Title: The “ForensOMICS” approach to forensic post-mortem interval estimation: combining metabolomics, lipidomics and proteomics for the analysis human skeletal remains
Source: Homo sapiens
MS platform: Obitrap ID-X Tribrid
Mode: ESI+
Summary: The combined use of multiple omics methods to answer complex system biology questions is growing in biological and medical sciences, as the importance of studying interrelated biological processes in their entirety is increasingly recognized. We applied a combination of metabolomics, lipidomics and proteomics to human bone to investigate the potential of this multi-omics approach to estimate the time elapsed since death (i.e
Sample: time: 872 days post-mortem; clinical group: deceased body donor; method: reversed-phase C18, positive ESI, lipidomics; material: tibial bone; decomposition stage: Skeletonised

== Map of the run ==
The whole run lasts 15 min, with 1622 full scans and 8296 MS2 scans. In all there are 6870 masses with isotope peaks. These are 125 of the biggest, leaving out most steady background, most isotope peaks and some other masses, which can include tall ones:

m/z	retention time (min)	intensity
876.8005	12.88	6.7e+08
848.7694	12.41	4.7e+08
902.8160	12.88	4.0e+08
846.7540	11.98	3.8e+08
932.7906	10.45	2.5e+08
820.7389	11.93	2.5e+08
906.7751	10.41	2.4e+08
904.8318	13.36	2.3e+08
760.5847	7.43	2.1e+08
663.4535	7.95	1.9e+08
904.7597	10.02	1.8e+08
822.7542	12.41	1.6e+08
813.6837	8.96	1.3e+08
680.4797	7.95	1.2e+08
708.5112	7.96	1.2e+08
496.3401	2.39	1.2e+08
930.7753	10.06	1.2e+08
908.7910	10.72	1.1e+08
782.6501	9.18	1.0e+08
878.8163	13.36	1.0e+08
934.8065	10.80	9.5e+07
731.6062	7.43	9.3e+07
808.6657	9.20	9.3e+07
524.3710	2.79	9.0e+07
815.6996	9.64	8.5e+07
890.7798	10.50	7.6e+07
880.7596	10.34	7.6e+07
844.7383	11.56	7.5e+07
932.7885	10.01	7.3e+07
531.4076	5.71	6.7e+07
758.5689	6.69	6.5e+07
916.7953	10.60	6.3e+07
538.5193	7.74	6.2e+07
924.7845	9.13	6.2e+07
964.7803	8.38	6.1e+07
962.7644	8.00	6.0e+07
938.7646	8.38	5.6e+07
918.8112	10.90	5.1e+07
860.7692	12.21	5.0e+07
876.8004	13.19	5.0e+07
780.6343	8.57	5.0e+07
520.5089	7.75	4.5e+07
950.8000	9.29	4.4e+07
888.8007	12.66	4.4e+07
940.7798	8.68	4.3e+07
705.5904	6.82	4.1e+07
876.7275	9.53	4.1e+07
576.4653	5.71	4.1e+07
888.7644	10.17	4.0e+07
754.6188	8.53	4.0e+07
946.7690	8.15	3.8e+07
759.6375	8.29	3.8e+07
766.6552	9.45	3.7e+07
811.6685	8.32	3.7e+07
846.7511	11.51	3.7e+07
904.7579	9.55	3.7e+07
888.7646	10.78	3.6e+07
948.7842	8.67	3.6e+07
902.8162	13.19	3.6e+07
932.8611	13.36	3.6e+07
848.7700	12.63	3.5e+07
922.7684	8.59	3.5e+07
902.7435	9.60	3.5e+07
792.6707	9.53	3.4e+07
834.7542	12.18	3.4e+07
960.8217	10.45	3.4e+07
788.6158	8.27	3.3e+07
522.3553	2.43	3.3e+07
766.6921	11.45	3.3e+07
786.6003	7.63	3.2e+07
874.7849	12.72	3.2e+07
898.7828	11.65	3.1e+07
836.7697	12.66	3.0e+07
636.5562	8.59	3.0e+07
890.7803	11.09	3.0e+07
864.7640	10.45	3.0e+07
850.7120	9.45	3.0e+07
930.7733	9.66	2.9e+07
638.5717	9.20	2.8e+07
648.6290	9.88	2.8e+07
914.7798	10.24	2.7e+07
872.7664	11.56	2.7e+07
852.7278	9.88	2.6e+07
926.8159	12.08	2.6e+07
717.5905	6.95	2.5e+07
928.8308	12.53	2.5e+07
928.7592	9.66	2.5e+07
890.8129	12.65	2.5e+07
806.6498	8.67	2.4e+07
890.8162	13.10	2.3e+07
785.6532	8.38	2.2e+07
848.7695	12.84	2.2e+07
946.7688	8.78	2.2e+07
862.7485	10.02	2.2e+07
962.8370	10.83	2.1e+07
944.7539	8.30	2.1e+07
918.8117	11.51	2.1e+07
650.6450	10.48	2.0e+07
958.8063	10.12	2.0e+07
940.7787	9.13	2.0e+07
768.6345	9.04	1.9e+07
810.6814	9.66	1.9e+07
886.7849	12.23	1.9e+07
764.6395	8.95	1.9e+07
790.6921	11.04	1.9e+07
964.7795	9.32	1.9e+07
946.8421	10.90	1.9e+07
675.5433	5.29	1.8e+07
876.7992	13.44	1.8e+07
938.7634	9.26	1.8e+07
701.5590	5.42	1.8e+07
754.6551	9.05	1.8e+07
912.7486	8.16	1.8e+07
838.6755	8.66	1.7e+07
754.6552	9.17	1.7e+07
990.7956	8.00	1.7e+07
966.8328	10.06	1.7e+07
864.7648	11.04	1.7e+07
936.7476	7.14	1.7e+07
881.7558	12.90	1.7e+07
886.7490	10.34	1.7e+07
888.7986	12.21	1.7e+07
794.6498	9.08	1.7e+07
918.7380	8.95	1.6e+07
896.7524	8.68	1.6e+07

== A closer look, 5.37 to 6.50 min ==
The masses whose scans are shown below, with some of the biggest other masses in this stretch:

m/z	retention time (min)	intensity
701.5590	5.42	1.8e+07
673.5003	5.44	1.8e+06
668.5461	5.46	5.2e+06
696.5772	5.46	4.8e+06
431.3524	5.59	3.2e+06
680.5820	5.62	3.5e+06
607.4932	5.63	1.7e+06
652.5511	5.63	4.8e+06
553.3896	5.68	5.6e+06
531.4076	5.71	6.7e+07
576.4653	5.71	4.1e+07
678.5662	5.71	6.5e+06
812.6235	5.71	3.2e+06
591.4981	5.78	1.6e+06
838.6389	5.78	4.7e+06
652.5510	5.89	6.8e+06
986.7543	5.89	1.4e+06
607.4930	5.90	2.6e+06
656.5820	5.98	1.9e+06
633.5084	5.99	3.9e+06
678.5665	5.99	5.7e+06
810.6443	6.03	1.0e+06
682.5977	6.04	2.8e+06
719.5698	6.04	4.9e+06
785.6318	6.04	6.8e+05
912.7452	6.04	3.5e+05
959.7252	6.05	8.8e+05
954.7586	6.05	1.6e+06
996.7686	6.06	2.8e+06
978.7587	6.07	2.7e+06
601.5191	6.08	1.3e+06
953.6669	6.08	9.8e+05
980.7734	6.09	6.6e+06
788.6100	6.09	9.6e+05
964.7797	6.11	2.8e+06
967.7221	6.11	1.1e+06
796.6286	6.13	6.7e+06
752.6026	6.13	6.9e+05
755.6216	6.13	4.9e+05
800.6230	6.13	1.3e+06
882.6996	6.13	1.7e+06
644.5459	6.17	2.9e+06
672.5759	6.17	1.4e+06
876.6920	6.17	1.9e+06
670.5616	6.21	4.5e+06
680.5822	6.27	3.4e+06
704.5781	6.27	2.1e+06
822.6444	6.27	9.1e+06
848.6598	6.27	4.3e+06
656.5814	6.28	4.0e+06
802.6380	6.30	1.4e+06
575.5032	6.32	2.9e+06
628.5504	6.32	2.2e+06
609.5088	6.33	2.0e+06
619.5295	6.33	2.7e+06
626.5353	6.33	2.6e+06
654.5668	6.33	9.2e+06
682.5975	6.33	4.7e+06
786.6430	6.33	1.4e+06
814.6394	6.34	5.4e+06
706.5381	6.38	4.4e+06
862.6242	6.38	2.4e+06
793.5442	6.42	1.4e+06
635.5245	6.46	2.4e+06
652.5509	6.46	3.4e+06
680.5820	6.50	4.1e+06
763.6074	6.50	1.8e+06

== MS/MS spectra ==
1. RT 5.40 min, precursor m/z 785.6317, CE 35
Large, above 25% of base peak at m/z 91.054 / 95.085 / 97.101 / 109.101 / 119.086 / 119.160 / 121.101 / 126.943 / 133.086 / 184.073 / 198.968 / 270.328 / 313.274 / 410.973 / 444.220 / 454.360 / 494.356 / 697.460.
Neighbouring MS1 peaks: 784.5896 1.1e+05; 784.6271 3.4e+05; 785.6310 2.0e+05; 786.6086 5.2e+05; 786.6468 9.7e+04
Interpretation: Fragments with one fitting formula: 119.086 C9H11+, 109.101 C8H13+, 97.101 C7H13+, 95.085 C7H11+, 91.054 C7H7+. Commonly read as 91.054 (benzyl or tropylium), though other structures fit. No confident formula. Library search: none. The spectrum may be mixed.

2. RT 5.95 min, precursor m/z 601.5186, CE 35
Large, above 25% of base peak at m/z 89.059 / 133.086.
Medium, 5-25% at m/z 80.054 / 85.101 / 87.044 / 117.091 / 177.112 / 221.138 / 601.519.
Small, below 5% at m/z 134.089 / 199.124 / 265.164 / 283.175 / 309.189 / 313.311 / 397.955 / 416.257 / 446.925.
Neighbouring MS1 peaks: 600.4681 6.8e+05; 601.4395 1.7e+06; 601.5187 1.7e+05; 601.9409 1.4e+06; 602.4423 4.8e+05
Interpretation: Best ion formula, uncertain: C39H69O4+. Another ion of the same compound would help confirm this. (p = 0.70) The spectrum may be mixed.
Annotated peaks: 85.101 C6H13+; 87.044 C4H7O2+; 117.091 C6H13O2+; 601.519 C39H69O4+ (precursor)

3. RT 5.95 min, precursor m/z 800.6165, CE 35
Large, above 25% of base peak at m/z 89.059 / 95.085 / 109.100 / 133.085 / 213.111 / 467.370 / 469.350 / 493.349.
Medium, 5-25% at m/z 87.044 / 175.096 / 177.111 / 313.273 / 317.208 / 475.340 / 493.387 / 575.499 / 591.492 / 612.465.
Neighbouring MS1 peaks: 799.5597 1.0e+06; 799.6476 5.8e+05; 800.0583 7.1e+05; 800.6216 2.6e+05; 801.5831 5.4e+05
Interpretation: Fragments with one fitting formula: 109.100 C8H13+, 95.085 C7H11+, 89.059 C4H9O2+, 87.044 C4H7O2+. Commonly read as 89.059 (polyethylene glycol unit), though other structures fit. No confident formula. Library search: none. The spectrum may be mixed.

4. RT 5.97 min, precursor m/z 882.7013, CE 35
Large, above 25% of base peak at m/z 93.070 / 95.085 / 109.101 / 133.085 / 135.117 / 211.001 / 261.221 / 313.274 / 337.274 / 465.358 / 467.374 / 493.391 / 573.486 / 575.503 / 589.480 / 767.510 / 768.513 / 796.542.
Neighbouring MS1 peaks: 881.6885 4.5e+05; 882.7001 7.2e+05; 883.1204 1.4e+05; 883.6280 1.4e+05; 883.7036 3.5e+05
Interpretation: Fragments with one fitting formula: 109.101 C8H13+, 95.085 C7H11+, 93.070 C7H9+. No confident formula. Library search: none.

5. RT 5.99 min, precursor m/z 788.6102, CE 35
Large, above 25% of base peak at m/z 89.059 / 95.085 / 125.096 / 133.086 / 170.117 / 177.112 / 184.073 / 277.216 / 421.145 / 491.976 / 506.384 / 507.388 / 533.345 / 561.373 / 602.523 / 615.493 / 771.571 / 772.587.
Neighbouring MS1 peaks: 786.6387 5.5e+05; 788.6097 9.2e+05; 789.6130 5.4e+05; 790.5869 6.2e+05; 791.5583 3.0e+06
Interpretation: Fragments with one fitting formula: 170.117 C9H16NO2+, 125.096 C8H13O+, 95.085 C7H11+, 89.059 C4H9O2+. Commonly read as 89.059 (polyethylene glycol unit), though other structures fit. No confident formula. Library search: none.

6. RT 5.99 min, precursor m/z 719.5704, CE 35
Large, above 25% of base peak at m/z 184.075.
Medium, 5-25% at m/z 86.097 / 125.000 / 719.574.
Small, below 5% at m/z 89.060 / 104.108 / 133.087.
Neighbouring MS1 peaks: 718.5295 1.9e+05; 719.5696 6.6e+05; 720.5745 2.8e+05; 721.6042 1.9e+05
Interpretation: C39H80N2O7P+; most likely C39H79N2O7P as [M+H]+. No structure assigned. (p = 0.91).
Annotated peaks: 86.097 C5H12N+; 125.000 C2H6O4P+; 719.574 C39H80N2O7P+ (precursor)

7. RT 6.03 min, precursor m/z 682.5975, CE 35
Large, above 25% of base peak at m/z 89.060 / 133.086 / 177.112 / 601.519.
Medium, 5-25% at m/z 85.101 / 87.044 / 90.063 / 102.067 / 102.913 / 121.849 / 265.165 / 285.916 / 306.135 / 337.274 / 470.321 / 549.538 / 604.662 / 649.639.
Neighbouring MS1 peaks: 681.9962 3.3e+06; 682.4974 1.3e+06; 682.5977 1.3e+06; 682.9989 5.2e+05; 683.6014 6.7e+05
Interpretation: Best ion formula, uncertain: C41H80NO6+. (p = 0.61) The spectrum may be mixed.
Annotated peaks: 85.101 C6H13+; 87.044 C4H7O2+; 265.165 C12H25O6+; 337.274 C21H37O3+; 549.538 C40H69+; 601.519 C39H69O4+

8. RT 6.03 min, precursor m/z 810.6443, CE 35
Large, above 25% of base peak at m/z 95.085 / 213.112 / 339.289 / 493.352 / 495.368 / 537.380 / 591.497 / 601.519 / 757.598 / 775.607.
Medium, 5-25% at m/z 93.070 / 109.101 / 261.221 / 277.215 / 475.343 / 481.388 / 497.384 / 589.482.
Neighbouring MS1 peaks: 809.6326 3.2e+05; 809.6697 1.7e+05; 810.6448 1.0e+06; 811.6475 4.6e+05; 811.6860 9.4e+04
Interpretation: Best ion formula, uncertain: C47H88NO9+.
Annotated peaks: 93.070 C7H9+; 95.085 C7H11+; 109.101 C8H13+; 213.112 C11H17O4+; 261.221 C18H29O+; 277.215 C18H29O2+; 339.289 C21H39O3+; 481.388 C29H53O5+; 493.352 C29H49O6+; 495.368 C29H51O6+; 497.384 C29H53O6+; 537.380 C31H53O7+; 589.482 C37H65O5+; 591.497 C37H67O5+; 601.519 C39H69O4+; 757.598 C47H81O7+ loss of 2 H2O + NH3; 775.607 C47H83O8+ loss of H2O + NH3

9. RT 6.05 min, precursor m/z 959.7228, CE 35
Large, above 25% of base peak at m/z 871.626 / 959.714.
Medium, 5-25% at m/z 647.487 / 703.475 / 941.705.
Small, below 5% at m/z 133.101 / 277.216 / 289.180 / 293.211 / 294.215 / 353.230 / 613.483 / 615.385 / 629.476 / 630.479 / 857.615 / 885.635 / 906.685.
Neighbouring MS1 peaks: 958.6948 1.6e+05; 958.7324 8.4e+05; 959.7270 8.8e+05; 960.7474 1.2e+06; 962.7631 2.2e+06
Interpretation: No confident formula. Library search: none.

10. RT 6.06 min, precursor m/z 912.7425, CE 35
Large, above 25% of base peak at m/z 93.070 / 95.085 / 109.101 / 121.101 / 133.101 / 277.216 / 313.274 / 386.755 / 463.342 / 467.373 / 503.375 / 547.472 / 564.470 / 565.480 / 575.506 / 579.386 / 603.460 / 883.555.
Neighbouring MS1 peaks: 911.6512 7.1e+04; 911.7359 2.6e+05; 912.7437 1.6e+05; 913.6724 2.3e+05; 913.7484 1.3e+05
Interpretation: Fragments with one fitting formula: 109.101 C8H13+, 95.085 C7H11+, 93.070 C7H9+. No confident formula. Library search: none.

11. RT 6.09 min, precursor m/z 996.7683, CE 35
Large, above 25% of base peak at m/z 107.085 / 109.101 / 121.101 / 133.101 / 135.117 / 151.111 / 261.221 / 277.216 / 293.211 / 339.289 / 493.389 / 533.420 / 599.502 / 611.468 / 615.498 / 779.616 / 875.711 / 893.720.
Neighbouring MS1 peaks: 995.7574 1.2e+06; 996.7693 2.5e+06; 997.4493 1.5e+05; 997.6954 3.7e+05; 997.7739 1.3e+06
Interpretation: Fragments with one fitting formula: 151.111 C10H15O+, 109.101 C8H13+, 107.085 C8H11+. No confident formula. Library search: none.

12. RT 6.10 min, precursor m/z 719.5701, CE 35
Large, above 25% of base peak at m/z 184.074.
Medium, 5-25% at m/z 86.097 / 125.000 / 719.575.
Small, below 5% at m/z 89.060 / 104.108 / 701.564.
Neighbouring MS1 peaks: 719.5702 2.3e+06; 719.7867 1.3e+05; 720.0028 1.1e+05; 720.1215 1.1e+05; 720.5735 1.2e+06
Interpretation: C39H80N2O7P+; most likely C39H79N2O7P as [M+H]+. No structure assigned. (p = 0.91).
Annotated peaks: 86.097 C5H12N+; 125.000 C2H6O4P+; 719.575 C39H80N2O7P+ (precursor)

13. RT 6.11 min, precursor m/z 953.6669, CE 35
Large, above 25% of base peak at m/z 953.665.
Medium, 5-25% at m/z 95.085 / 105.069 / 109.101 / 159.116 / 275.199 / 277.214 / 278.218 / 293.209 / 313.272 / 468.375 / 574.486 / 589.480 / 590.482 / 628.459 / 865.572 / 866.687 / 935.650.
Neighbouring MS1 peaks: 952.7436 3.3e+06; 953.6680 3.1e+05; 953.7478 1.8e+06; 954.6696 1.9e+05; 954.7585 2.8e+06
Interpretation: Fragments with one fitting formula: 159.116 C12H15+, 109.101 C8H13+, 105.069 C8H9+, 95.085 C7H11+. No confident formula. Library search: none. The spectrum may be mixed.

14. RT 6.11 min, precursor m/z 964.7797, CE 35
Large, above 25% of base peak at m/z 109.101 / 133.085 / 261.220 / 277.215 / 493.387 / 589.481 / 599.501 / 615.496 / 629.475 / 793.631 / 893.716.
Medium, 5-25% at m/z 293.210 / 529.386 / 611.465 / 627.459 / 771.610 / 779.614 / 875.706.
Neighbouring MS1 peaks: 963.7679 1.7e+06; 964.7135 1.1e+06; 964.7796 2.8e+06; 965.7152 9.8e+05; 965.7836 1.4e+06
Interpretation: Fragments with one fitting formula: 109.101 C8H13+. No confident formula. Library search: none.

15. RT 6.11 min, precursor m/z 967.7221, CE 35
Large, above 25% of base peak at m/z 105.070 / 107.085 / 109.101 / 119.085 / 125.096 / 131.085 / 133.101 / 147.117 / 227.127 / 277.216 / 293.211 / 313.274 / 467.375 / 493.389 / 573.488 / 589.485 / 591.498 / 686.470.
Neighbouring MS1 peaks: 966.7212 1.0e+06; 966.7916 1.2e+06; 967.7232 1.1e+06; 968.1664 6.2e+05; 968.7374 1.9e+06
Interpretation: Fragments with one fitting formula: 147.117 C11H15+, 131.085 C10H11+, 125.096 C8H13O+, 119.085 C9H11+, 109.101 C8H13+, 107.085 C8H11+, 105.070 C8H9+. No confident formula. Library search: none. The spectrum may be mixed.

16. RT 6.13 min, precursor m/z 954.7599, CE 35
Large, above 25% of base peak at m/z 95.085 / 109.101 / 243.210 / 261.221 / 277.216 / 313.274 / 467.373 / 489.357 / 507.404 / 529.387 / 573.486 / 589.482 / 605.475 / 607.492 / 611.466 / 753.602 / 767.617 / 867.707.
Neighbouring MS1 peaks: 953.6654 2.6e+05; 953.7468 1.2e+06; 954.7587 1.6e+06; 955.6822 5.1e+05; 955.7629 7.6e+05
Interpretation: Fragments with one fitting formula: 109.101 C8H13+, 95.085 C7H11+. No confident formula. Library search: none.

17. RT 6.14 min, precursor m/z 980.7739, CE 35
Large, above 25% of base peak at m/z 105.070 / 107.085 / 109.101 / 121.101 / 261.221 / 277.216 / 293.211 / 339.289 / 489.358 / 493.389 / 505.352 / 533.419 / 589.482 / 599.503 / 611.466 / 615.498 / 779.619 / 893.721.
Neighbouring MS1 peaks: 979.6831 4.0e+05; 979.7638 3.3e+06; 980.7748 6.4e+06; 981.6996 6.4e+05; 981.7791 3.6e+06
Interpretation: Fragments with one fitting formula: 109.101 C8H13+, 107.085 C8H11+, 105.070 C8H9+. No confident formula. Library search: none.

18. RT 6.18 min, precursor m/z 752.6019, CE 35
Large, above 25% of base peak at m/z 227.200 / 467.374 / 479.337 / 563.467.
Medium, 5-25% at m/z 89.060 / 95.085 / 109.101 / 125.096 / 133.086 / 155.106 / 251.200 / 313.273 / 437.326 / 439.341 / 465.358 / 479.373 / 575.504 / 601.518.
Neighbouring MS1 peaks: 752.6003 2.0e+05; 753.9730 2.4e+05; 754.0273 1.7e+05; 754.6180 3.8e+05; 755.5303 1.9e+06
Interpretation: Best ion formula, uncertain: C44H82NO8+.
Annotated peaks: 95.085 C7H11+; 109.101 C8H13+; 125.096 C8H13O+; 155.106 C9H15O2+; 227.200 C14H27O2+; 251.200 C16H27O2+; 313.273 C19H37O3+; 437.326 C26H45O5+; 439.341 C26H47O5+; 465.358 C28H49O5+; 467.374 C28H51O5+; 479.337 C28H47O6+; 479.373 C29H51O5+; 563.467 C35H63O5+ loss of C9H19NO3; 575.504 C37H67O4+ loss of C7H15NO4; 601.518 C39H69O4+ loss of C5H13NO4

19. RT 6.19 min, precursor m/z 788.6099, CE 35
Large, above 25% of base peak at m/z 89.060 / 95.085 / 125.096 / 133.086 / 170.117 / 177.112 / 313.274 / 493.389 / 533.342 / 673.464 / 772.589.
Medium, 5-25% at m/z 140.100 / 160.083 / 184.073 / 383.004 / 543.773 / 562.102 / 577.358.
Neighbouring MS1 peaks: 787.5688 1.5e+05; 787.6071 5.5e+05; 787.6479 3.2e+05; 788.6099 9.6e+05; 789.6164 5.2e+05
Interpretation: Best ion formula, uncertain: C40H86NO13+. (p = 0.59).
Annotated peaks: 89.060 C4H9O2+; 95.085 C7H11+; 125.096 C8H13O+; 170.117 C9H16NO2+; 177.112 C8H17O4+; 313.274 C19H37O3+

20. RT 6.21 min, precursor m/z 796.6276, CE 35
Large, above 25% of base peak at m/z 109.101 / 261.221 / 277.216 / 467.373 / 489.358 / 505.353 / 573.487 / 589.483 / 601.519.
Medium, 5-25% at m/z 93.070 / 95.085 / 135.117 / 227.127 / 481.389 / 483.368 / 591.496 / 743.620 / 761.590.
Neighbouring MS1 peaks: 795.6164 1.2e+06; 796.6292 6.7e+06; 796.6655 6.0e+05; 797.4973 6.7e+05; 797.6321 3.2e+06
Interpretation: Best ion formula, uncertain: C46H86NO9+. Another ion of the same compound would help confirm this. (p = 0.50).
Annotated peaks: 93.070 C7H9+; 95.085 C7H11+; 109.101 C8H13+; 227.127 C12H19O4+; 261.221 C18H29O+; 277.216 C18H29O2+; 467.373 C28H51O5+; 481.389 C29H53O5+; 483.368 C28H51O6+; 573.487 C37H65O4+; 589.483 C37H65O5+; 591.496 C37H67O5+; 601.519 C39H69O4+ loss of C7H17NO5; 761.590 C46H81O8+ loss of H2O + NH3

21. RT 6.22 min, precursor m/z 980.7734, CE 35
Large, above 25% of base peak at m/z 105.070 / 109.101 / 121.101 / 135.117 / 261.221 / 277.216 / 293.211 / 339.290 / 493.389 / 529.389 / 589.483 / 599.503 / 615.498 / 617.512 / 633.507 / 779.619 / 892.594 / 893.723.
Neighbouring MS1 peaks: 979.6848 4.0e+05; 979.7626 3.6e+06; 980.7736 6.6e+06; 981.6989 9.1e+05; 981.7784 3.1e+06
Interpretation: Fragments with one fitting formula: 109.101 C8H13+, 105.070 C8H9+. No confident formula. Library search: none.

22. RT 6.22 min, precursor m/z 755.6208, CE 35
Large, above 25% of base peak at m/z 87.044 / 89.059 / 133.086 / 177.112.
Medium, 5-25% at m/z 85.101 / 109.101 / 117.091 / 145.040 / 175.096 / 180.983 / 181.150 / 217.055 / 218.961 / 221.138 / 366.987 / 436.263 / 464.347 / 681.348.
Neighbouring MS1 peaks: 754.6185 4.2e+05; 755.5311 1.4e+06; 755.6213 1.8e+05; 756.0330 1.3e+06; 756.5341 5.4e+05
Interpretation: Best ion formula, uncertain: C44H84NO8+. What was isolated is the M+1 isotope of that ion. (p = 0.63) The spectrum may be mixed.

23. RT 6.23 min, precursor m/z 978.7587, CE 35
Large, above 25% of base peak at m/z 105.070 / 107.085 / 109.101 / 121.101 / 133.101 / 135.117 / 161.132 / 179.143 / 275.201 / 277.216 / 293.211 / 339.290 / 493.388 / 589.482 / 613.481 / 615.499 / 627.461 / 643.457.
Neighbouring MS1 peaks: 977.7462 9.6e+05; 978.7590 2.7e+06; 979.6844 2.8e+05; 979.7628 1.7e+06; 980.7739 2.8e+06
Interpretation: Fragments with one fitting formula: 161.132 C12H17+, 109.101 C8H13+, 107.085 C8H11+, 105.070 C8H9+. No confident formula. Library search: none.

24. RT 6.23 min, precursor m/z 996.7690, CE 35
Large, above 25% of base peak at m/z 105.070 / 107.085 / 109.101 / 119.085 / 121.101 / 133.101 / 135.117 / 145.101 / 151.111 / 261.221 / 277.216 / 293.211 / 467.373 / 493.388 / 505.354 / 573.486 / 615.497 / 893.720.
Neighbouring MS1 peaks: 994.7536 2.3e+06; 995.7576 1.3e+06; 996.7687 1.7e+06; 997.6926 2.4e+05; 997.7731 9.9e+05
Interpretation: Fragments with one fitting formula: 151.111 C10H15O+, 145.101 C11H13+, 119.085 C9H11+, 109.101 C8H13+, 107.085 C8H11+, 105.070 C8H9+. No confident formula. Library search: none.

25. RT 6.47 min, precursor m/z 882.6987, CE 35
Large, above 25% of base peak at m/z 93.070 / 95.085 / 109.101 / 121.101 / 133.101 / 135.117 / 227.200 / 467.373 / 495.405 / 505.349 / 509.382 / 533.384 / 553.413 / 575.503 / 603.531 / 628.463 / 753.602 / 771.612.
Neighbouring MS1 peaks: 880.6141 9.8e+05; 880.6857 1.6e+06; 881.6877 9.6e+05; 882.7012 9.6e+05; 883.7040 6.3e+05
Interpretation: Best ion formula, uncertain: C58H92NO5+. Another ion of the same compound would help confirm this. (p = 0.54).
Annotated peaks: 93.070 C7H9+; 95.085 C7H11+; 109.101 C8H13+; 227.200 C14H27O2+; 467.373 C28H51O5+; 495.405 C30H55O5+; 533.384 C35H51NO3+•; 553.413 C35H55NO4+•; 575.503 C37H67O4+; 603.531 C39H71O4+; 753.602 C51H79NO3+•; 771.612 C51H81NO4+•

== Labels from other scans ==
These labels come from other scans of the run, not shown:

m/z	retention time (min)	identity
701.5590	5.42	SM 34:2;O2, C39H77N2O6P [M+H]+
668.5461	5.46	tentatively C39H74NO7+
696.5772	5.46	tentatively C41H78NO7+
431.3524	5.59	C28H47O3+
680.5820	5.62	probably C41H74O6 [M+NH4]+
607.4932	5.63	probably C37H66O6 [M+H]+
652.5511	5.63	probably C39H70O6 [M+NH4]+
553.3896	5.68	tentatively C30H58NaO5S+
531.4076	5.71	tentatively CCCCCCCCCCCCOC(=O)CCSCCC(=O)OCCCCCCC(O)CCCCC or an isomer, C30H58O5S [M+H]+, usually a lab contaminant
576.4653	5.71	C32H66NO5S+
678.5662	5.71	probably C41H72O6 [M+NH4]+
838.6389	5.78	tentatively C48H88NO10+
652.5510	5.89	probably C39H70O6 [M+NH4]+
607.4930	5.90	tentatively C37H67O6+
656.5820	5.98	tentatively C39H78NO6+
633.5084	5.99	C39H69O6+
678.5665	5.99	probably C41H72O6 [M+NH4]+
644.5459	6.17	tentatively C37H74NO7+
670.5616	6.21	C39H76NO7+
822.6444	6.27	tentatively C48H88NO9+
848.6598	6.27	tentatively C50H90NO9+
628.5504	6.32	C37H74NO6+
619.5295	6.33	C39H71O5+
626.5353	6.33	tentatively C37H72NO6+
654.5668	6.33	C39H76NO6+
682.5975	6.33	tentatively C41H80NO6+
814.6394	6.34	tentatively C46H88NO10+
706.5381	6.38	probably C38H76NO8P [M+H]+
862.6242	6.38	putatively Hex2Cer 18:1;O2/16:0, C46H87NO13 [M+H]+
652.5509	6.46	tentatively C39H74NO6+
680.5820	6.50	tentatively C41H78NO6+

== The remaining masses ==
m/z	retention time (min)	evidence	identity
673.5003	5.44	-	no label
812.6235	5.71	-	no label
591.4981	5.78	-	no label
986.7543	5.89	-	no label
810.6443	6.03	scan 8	tentatively C47H88NO9+
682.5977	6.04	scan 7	tentatively C41H80NO6+ (the spectrum may be mixed)
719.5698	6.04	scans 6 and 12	probably C39H79N2O7P [M+H]+
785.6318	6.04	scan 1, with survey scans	probably an isotope peak of 784.6283
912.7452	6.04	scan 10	no label
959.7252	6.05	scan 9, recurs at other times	no label (perhaps background, or a peak's tail)
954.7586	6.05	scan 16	no label
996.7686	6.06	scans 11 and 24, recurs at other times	no label (perhaps background, or a peak's tail)
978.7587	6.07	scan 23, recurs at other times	no label (perhaps background, or a peak's tail)
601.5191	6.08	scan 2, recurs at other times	tentatively C39H69O4+ (the spectrum may be mixed) (perhaps background, or a peak's tail)
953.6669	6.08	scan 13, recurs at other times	no label (perhaps background, or a peak's tail)
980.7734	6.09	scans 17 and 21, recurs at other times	no label (perhaps background, or a peak's tail)
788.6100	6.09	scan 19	tentatively C40H86NO13+
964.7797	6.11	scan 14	no label
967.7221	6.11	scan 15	no label
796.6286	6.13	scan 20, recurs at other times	tentatively C46H86NO9+ (perhaps background, or a peak's tail)
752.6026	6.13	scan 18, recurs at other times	tentatively C44H82NO8+ (perhaps background, or a peak's tail)
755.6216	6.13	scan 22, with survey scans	probably an isotope peak of 754.6182
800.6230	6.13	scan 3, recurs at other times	no label (perhaps background, or a peak's tail)
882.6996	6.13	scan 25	tentatively C58H92NO5+
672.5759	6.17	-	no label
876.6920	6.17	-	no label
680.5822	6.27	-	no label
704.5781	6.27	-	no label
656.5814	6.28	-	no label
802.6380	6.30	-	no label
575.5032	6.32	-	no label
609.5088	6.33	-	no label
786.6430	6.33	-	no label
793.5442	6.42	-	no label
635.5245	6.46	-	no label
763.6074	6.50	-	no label